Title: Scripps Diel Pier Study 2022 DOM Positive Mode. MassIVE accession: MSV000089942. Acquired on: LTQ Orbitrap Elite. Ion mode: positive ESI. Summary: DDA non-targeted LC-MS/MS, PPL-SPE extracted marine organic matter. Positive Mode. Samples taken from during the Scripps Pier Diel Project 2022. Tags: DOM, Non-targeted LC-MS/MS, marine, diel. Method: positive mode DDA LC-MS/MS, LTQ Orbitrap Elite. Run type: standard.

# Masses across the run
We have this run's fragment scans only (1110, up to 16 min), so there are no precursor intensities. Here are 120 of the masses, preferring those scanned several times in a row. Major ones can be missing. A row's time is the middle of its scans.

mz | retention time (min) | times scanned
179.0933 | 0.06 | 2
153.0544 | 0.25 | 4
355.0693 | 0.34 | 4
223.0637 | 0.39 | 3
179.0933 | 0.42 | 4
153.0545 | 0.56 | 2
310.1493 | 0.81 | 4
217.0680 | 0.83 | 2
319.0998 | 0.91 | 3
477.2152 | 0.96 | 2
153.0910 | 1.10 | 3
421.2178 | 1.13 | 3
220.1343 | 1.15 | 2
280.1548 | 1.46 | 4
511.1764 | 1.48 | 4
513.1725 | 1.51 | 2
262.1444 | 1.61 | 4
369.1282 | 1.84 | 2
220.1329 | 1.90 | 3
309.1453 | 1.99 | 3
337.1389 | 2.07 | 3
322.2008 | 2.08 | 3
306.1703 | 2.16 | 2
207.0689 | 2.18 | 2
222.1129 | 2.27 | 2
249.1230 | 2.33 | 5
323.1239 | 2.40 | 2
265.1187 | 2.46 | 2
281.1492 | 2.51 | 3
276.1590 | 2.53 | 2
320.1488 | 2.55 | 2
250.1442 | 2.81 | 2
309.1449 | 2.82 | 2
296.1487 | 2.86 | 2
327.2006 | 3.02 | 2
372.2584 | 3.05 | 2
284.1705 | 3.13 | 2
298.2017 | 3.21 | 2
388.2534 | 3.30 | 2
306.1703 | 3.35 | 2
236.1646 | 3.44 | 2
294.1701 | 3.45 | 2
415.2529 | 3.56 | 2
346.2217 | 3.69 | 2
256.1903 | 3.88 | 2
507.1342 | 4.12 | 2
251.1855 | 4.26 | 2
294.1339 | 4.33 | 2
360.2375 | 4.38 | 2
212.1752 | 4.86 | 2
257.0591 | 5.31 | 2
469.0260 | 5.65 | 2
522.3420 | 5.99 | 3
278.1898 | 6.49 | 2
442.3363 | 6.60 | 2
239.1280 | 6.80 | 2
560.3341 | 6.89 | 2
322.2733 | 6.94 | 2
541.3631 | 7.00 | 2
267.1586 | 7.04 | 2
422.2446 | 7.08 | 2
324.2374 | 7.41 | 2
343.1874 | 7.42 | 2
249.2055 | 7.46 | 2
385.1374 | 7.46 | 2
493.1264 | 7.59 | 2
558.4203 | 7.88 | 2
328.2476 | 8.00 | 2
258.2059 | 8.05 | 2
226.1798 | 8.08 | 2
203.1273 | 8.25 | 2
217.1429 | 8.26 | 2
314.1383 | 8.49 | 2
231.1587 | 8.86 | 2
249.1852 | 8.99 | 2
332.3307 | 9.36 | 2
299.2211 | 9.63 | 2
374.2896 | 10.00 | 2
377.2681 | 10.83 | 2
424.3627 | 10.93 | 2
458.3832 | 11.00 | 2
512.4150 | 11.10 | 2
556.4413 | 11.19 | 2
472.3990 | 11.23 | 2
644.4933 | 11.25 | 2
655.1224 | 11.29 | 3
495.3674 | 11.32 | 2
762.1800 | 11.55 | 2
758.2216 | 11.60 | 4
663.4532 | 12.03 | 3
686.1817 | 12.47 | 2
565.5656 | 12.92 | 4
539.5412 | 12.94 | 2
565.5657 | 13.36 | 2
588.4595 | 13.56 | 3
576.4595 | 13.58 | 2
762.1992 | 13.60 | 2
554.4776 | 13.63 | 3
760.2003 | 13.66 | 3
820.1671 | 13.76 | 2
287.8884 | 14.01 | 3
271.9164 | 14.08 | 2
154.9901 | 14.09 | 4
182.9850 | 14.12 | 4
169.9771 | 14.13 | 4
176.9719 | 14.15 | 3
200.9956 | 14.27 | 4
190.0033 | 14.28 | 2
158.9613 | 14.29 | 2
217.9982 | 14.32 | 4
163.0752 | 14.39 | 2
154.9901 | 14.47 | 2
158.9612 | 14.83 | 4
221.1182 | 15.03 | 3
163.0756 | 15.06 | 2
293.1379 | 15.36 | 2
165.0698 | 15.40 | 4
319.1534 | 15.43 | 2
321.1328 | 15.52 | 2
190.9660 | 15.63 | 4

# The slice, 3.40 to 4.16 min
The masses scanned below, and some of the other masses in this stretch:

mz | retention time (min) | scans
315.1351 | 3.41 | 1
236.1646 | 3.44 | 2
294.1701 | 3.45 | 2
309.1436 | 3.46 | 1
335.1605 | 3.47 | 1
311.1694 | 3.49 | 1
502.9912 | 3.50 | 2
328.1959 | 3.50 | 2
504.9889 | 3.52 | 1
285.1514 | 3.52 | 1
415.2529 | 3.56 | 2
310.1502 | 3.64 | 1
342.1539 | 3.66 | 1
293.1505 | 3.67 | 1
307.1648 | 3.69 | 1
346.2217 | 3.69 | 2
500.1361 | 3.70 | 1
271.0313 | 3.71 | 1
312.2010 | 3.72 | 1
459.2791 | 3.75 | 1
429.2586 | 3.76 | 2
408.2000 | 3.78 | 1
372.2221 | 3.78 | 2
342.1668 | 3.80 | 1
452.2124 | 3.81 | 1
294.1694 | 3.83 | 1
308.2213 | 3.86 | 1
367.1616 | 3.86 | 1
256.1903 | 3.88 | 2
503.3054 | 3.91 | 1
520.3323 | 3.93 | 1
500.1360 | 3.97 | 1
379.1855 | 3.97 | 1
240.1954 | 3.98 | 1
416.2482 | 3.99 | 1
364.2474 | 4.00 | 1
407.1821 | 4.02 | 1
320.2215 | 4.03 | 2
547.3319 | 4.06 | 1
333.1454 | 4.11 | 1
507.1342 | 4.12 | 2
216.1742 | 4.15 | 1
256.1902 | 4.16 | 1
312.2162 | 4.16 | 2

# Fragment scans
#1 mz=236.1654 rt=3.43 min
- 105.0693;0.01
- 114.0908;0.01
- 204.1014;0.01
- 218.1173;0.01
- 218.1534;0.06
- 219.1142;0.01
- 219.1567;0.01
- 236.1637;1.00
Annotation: C14H22NO2+; most likely C14H21NO2 as [M+H]+. No structure assigned.
Annotated peaks:
105.0693 C8H9+
114.0908 C6H12NO+
218.1534 C14H20NO+ loss of H2O
236.1637 C14H22NO2+ (precursor)
Structure candidates for C14H21NO2 [M+H]+, most likely first:
N,O-Didesmethyltramadol, CNCC1CCCCC1(O)c1cccc(O)c1: 0.10
6-(2-phenylethylamino)hexanoic acid, O=C(O)CCCCCNCCc1ccccc1: 0.07
not listed: 0.83

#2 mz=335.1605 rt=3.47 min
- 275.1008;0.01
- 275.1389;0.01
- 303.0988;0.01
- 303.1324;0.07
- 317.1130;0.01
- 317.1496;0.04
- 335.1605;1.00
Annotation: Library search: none. Formula: undetermined. Neutral losses: H2O to 317.1496, CH4O to 303.1324, C2H4O2 to 275.1389.

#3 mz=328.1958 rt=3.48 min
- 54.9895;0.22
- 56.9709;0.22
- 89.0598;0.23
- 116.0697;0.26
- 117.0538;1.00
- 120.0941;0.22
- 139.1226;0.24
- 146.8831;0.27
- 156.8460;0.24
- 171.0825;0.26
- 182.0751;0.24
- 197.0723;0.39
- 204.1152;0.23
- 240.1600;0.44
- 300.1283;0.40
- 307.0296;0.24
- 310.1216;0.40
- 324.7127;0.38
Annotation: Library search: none. Formula: undetermined. Fragments with one fitting formula: 139.1226 C8H15N2+, 117.0538 C5H9O3+, 116.0697 C5H10NO2+, 89.0598 C4H9O2+.

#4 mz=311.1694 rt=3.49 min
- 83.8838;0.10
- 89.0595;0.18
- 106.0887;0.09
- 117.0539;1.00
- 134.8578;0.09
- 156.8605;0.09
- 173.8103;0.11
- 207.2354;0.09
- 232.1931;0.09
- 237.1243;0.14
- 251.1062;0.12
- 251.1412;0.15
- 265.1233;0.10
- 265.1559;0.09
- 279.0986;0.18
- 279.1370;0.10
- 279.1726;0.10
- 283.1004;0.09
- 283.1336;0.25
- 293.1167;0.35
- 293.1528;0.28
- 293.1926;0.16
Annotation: Tentative composition C13H27O8+.

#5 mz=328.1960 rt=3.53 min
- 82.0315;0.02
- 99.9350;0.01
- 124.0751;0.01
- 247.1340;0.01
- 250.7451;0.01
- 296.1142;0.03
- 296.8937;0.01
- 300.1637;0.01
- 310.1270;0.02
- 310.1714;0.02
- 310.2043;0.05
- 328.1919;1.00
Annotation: Tentative composition C13H30NO8+. This ion alone may not settle the call.

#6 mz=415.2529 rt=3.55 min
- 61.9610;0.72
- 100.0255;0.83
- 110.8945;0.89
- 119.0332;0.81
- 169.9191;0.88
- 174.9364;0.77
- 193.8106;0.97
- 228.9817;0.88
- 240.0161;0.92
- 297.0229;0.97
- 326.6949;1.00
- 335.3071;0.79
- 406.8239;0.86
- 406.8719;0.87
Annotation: Tentative composition C18H39O10+. A better scan would help confirm this.

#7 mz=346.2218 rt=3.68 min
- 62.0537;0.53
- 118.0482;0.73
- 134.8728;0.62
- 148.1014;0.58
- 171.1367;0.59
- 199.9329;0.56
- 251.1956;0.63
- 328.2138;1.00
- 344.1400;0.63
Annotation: Ion formula C17H32NO6+; adduct and structure open. A better scan would help confirm this.

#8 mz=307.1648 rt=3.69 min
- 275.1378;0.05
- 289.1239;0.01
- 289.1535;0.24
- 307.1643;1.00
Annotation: C16H23N2O4+; most likely C16H22N2O4 as [M+H]+. No structure assigned.
Annotated peaks:
275.1378 C15H19N2O3+ loss of CH4O
289.1535 C16H21N2O3+ loss of H2O
307.1643 C16H23N2O4+ (precursor)

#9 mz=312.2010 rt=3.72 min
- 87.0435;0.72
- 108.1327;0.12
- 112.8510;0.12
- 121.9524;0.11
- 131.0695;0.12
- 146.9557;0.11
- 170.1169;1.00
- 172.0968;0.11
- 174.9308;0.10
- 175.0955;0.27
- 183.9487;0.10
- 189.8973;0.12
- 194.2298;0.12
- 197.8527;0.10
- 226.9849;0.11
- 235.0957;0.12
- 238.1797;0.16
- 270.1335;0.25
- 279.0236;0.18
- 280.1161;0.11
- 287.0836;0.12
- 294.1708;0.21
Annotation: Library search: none. Formula: undetermined. Fragments with one fitting formula: 87.0435 C4H7O2+.

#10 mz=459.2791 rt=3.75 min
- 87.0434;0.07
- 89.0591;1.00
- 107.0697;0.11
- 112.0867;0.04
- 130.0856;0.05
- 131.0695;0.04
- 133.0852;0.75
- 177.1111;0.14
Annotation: decaethylene glycol, OCCOCCOCCOCCOCCOCCOCCOCCOCCOCCO; C20H42O11, [M+H]+. No standard was run. Class: Organooxygen compounds.
Annotated peaks:
87.0434 C4H7O2+
89.0591 C4H9O2+
107.0697 C4H11O3+
133.0852 C6H13O3+
177.1111 C8H17O4+
Structure candidates for C20H42O11 [M+H]+, most likely first:
decaethylene glycol, OCCOCCOCCOCCOCCOCCOCCOCCOCCOCCO: 0.90
not listed: 0.10

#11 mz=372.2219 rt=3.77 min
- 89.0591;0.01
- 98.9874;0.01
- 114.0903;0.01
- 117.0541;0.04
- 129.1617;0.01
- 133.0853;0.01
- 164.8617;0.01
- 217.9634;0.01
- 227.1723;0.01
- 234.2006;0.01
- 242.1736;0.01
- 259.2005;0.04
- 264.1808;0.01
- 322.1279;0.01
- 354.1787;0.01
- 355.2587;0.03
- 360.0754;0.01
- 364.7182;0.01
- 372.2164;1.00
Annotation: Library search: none. Formula: undetermined. Fragments with one fitting formula: 133.0853 C6H13O3+, 117.0541 C5H9O3+, 89.0591 C4H9O2+.

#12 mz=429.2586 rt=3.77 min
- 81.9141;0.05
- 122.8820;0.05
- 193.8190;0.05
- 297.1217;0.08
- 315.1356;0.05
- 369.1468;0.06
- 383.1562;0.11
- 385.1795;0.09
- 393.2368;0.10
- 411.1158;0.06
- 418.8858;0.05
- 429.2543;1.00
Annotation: Ion formula C21H37N2O7+; adduct and structure open. A better scan would help confirm this.

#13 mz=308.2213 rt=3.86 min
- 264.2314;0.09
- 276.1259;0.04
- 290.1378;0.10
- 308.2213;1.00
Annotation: Tentative composition C18H30NO3+. This ion alone may not settle the call.

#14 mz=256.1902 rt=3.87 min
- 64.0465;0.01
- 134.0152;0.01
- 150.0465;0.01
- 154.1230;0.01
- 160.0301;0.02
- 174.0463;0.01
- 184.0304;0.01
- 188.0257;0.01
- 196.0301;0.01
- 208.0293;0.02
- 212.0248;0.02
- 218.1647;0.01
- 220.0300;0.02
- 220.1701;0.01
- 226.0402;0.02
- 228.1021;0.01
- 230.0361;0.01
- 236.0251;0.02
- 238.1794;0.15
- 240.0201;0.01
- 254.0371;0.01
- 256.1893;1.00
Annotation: Tentative composition C14H26NO3+.
Annotated peaks:
238.1794 C14H24NO2+ loss of H2O
256.1893 C14H26NO3+ (precursor)

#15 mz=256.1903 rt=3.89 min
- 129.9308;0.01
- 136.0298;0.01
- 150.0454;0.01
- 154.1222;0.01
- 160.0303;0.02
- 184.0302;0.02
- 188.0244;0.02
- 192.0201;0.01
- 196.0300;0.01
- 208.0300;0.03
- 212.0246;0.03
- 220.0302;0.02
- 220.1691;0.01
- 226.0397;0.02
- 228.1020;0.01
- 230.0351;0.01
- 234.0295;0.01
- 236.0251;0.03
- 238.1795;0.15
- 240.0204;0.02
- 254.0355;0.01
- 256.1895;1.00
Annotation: Tentative composition C14H26NO3+.

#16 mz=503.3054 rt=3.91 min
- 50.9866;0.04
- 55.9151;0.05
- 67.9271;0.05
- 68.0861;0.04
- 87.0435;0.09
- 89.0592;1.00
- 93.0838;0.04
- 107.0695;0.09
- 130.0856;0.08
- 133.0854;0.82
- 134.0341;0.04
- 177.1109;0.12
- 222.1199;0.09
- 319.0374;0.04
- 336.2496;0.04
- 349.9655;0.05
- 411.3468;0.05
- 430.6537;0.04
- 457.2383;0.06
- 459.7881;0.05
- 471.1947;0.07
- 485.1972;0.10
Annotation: [M+H]+ of C22H46O12, probably undecaethylene glycol, OCCOCCOCCOCCOCCOCCOCCOCCOCCOCCOCCO. Class: Organooxygen compounds. A better scan would help confirm this.
Annotated peaks:
87.0435 C4H7O2+
89.0592 C4H9O2+
107.0695 C4H11O3+
133.0854 C6H13O3+
177.1109 C8H17O4+
Structure candidates for C22H46O12 [M+H]+, most likely first:
undecaethylene glycol, OCCOCCOCCOCCOCCOCCOCCOCCOCCOCCOCCO: 0.90
not listed: 0.10

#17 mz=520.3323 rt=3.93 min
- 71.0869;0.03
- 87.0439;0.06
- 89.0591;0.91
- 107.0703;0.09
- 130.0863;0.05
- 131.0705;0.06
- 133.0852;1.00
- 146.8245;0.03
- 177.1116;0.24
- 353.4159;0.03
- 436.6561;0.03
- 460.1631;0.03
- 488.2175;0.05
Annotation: Appears at about the same time as scan 16, and together they fit one molecule, C22H46O12, as [M+H]+ there and [M+NH4]+ here. So this ion is probably C22H50NO12+.
Annotated peaks:
87.0439 C4H7O2+
89.0591 C4H9O2+
107.0703 C4H11O3+
131.0705 C6H11O3+
133.0852 C6H13O3+
177.1116 C8H17O4+

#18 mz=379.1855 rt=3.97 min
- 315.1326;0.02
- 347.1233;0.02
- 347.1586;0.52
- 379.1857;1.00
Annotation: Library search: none. Formula candidates: C19H27N2O6+ 0.70. The first would be C19H26N2O6 as [M+H]+. Neutral losses: CH4O to 347.1586.

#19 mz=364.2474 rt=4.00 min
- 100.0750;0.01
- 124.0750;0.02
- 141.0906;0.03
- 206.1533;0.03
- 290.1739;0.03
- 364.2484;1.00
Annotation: Ion formula C21H34NO4+; adduct and structure open.
Annotated peaks:
100.0750 C5H10NO+
124.0750 C7H10NO+
141.0906 C8H13O2+
206.1533 C13H20NO+
290.1739 C17H24NO3+ loss of C4H10O
364.2484 C21H34NO4+ (precursor)

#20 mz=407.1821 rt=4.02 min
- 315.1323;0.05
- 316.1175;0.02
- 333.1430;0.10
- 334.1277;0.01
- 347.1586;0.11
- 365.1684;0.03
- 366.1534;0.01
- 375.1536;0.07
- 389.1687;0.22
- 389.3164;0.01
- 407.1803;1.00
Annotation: Tentative composition C21H23N6O3+.
Annotated peaks:
315.1323 C15H17N5O3+•
316.1175 C18H14N5O+ loss of C3H9NO2
333.1430 C18H17N6O+ loss of C3H6O2
347.1586 C19H19N6O+ loss of C2H4O2
366.1534 C19H20N5O3+ loss of C2H3N
375.1536 C20H19N6O2+ loss of CH4O
389.1687 C21H21N6O2+ loss of H2O
407.1803 C21H23N6O3+ (precursor)

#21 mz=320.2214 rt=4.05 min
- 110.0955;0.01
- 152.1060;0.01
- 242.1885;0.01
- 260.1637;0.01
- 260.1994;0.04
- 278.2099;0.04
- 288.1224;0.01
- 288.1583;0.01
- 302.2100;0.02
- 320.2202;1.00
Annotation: Ion formula C19H30NO3+; adduct and structure open.
Annotated peaks:
110.0955 C7H12N+
152.1060 C9H14NO+
242.1885 C17H24N+ loss of C2H6O3
260.1637 C16H22NO2+ loss of C3H8O
260.1994 C17H26NO+ loss of C2H4O2
278.2099 C17H28NO2+ loss of C2H2O
302.2100 C19H28NO2+ loss of H2O
320.2202 C19H30NO3+ (precursor)

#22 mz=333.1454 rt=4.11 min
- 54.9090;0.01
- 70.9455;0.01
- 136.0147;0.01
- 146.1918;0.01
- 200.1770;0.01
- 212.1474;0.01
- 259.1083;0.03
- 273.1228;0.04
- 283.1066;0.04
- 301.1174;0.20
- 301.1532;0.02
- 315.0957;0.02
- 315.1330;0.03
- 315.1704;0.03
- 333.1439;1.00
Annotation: C17H21N2O5+; most likely C17H20N2O5 as [M+H]+. No structure assigned.
Annotated peaks:
273.1228 C15H17N2O3+ loss of C2H4O2
283.1066 C16H15N2O3+
301.1174 C16H17N2O4+ loss of CH4O
315.1330 C17H19N2O4+ loss of H2O
333.1439 C17H21N2O5+ (precursor)

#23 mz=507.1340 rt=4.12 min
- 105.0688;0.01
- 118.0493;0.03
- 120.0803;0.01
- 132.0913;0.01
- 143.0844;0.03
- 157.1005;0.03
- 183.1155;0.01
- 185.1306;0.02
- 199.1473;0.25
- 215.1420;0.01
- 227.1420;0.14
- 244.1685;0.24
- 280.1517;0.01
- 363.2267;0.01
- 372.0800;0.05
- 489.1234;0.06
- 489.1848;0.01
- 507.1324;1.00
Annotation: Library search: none. Formula: undetermined. Neutral losses: H2O to 489.1234. Fragments with one fitting formula: 157.1005 C12H13+, 143.0844 C11H11+, 118.0493 C4H8NO3+, 105.0688 C8H9+.

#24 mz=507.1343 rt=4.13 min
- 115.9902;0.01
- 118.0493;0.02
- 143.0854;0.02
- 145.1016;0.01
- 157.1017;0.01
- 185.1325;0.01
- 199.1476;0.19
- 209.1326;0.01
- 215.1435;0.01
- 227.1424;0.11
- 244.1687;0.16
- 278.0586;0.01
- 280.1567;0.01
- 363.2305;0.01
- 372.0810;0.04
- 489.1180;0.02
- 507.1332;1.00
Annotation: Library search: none. Formula: undetermined. Fragments with one fitting formula: 143.0854 C11H11+, 118.0493 C4H8NO3+.

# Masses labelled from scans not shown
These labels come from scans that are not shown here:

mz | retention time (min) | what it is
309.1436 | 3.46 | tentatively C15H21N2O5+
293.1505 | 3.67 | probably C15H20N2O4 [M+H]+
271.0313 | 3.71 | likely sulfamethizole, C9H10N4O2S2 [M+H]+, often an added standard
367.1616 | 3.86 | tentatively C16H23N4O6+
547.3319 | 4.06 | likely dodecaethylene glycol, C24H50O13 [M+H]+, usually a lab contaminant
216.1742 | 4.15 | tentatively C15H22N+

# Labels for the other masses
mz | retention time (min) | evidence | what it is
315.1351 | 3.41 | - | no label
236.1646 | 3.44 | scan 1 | probably C14H21NO2 [M+H]+
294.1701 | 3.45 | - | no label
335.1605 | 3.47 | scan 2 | no label
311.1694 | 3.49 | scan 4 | tentatively C13H27O8+
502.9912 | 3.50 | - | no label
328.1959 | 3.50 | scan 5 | tentatively C13H30NO8+, in a PEG-type series, so probably a contaminant
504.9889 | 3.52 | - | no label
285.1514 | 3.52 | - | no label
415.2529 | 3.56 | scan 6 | tentatively C18H39O10+, in a PEG-type series, so probably a contaminant
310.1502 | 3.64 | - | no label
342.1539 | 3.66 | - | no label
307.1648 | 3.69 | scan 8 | probably C16H22N2O4 [M+H]+
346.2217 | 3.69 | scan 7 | probably C17H32NO6+
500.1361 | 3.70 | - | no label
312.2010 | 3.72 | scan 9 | no label
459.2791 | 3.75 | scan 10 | decaethylene glycol, C20H42O11 [M+H]+, usually a lab contaminant
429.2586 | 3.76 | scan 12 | probably C21H37N2O7+
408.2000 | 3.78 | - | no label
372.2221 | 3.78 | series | probably a PEG-type polymer or detergent, in a series 44.026 Da apart in neutral mass
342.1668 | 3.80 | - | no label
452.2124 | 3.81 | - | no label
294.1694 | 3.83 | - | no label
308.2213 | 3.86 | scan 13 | tentatively C18H30NO3+
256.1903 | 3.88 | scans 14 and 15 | tentatively C14H26NO3+
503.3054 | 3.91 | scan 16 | likely undecaethylene glycol, C22H46O12 [M+H]+, usually a lab contaminant
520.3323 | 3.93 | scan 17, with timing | probably [M+NH4]+ of the molecule that gives 503.3054 (likely undecaethylene glycol), usually a lab contaminant
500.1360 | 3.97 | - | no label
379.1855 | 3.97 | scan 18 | no label
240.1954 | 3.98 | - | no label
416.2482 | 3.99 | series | probably a PEG-type polymer or detergent, in a series 44.026 Da apart in neutral mass
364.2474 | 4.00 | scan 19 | C21H34NO4+
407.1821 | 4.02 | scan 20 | tentatively C21H23N6O3+
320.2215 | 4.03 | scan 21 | C19H30NO3+
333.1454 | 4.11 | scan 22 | probably C17H20N2O5 [M+H]+
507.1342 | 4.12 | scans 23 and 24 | no label
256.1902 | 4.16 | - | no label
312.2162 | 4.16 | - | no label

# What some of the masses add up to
- At 3.91 min, 2 masses probably come from one molecule, likely undecaethylene glycol (C22H46O12), usually a lab contaminant: 503.3054 [M+H]+ and 520.3323 [M+NH4]+.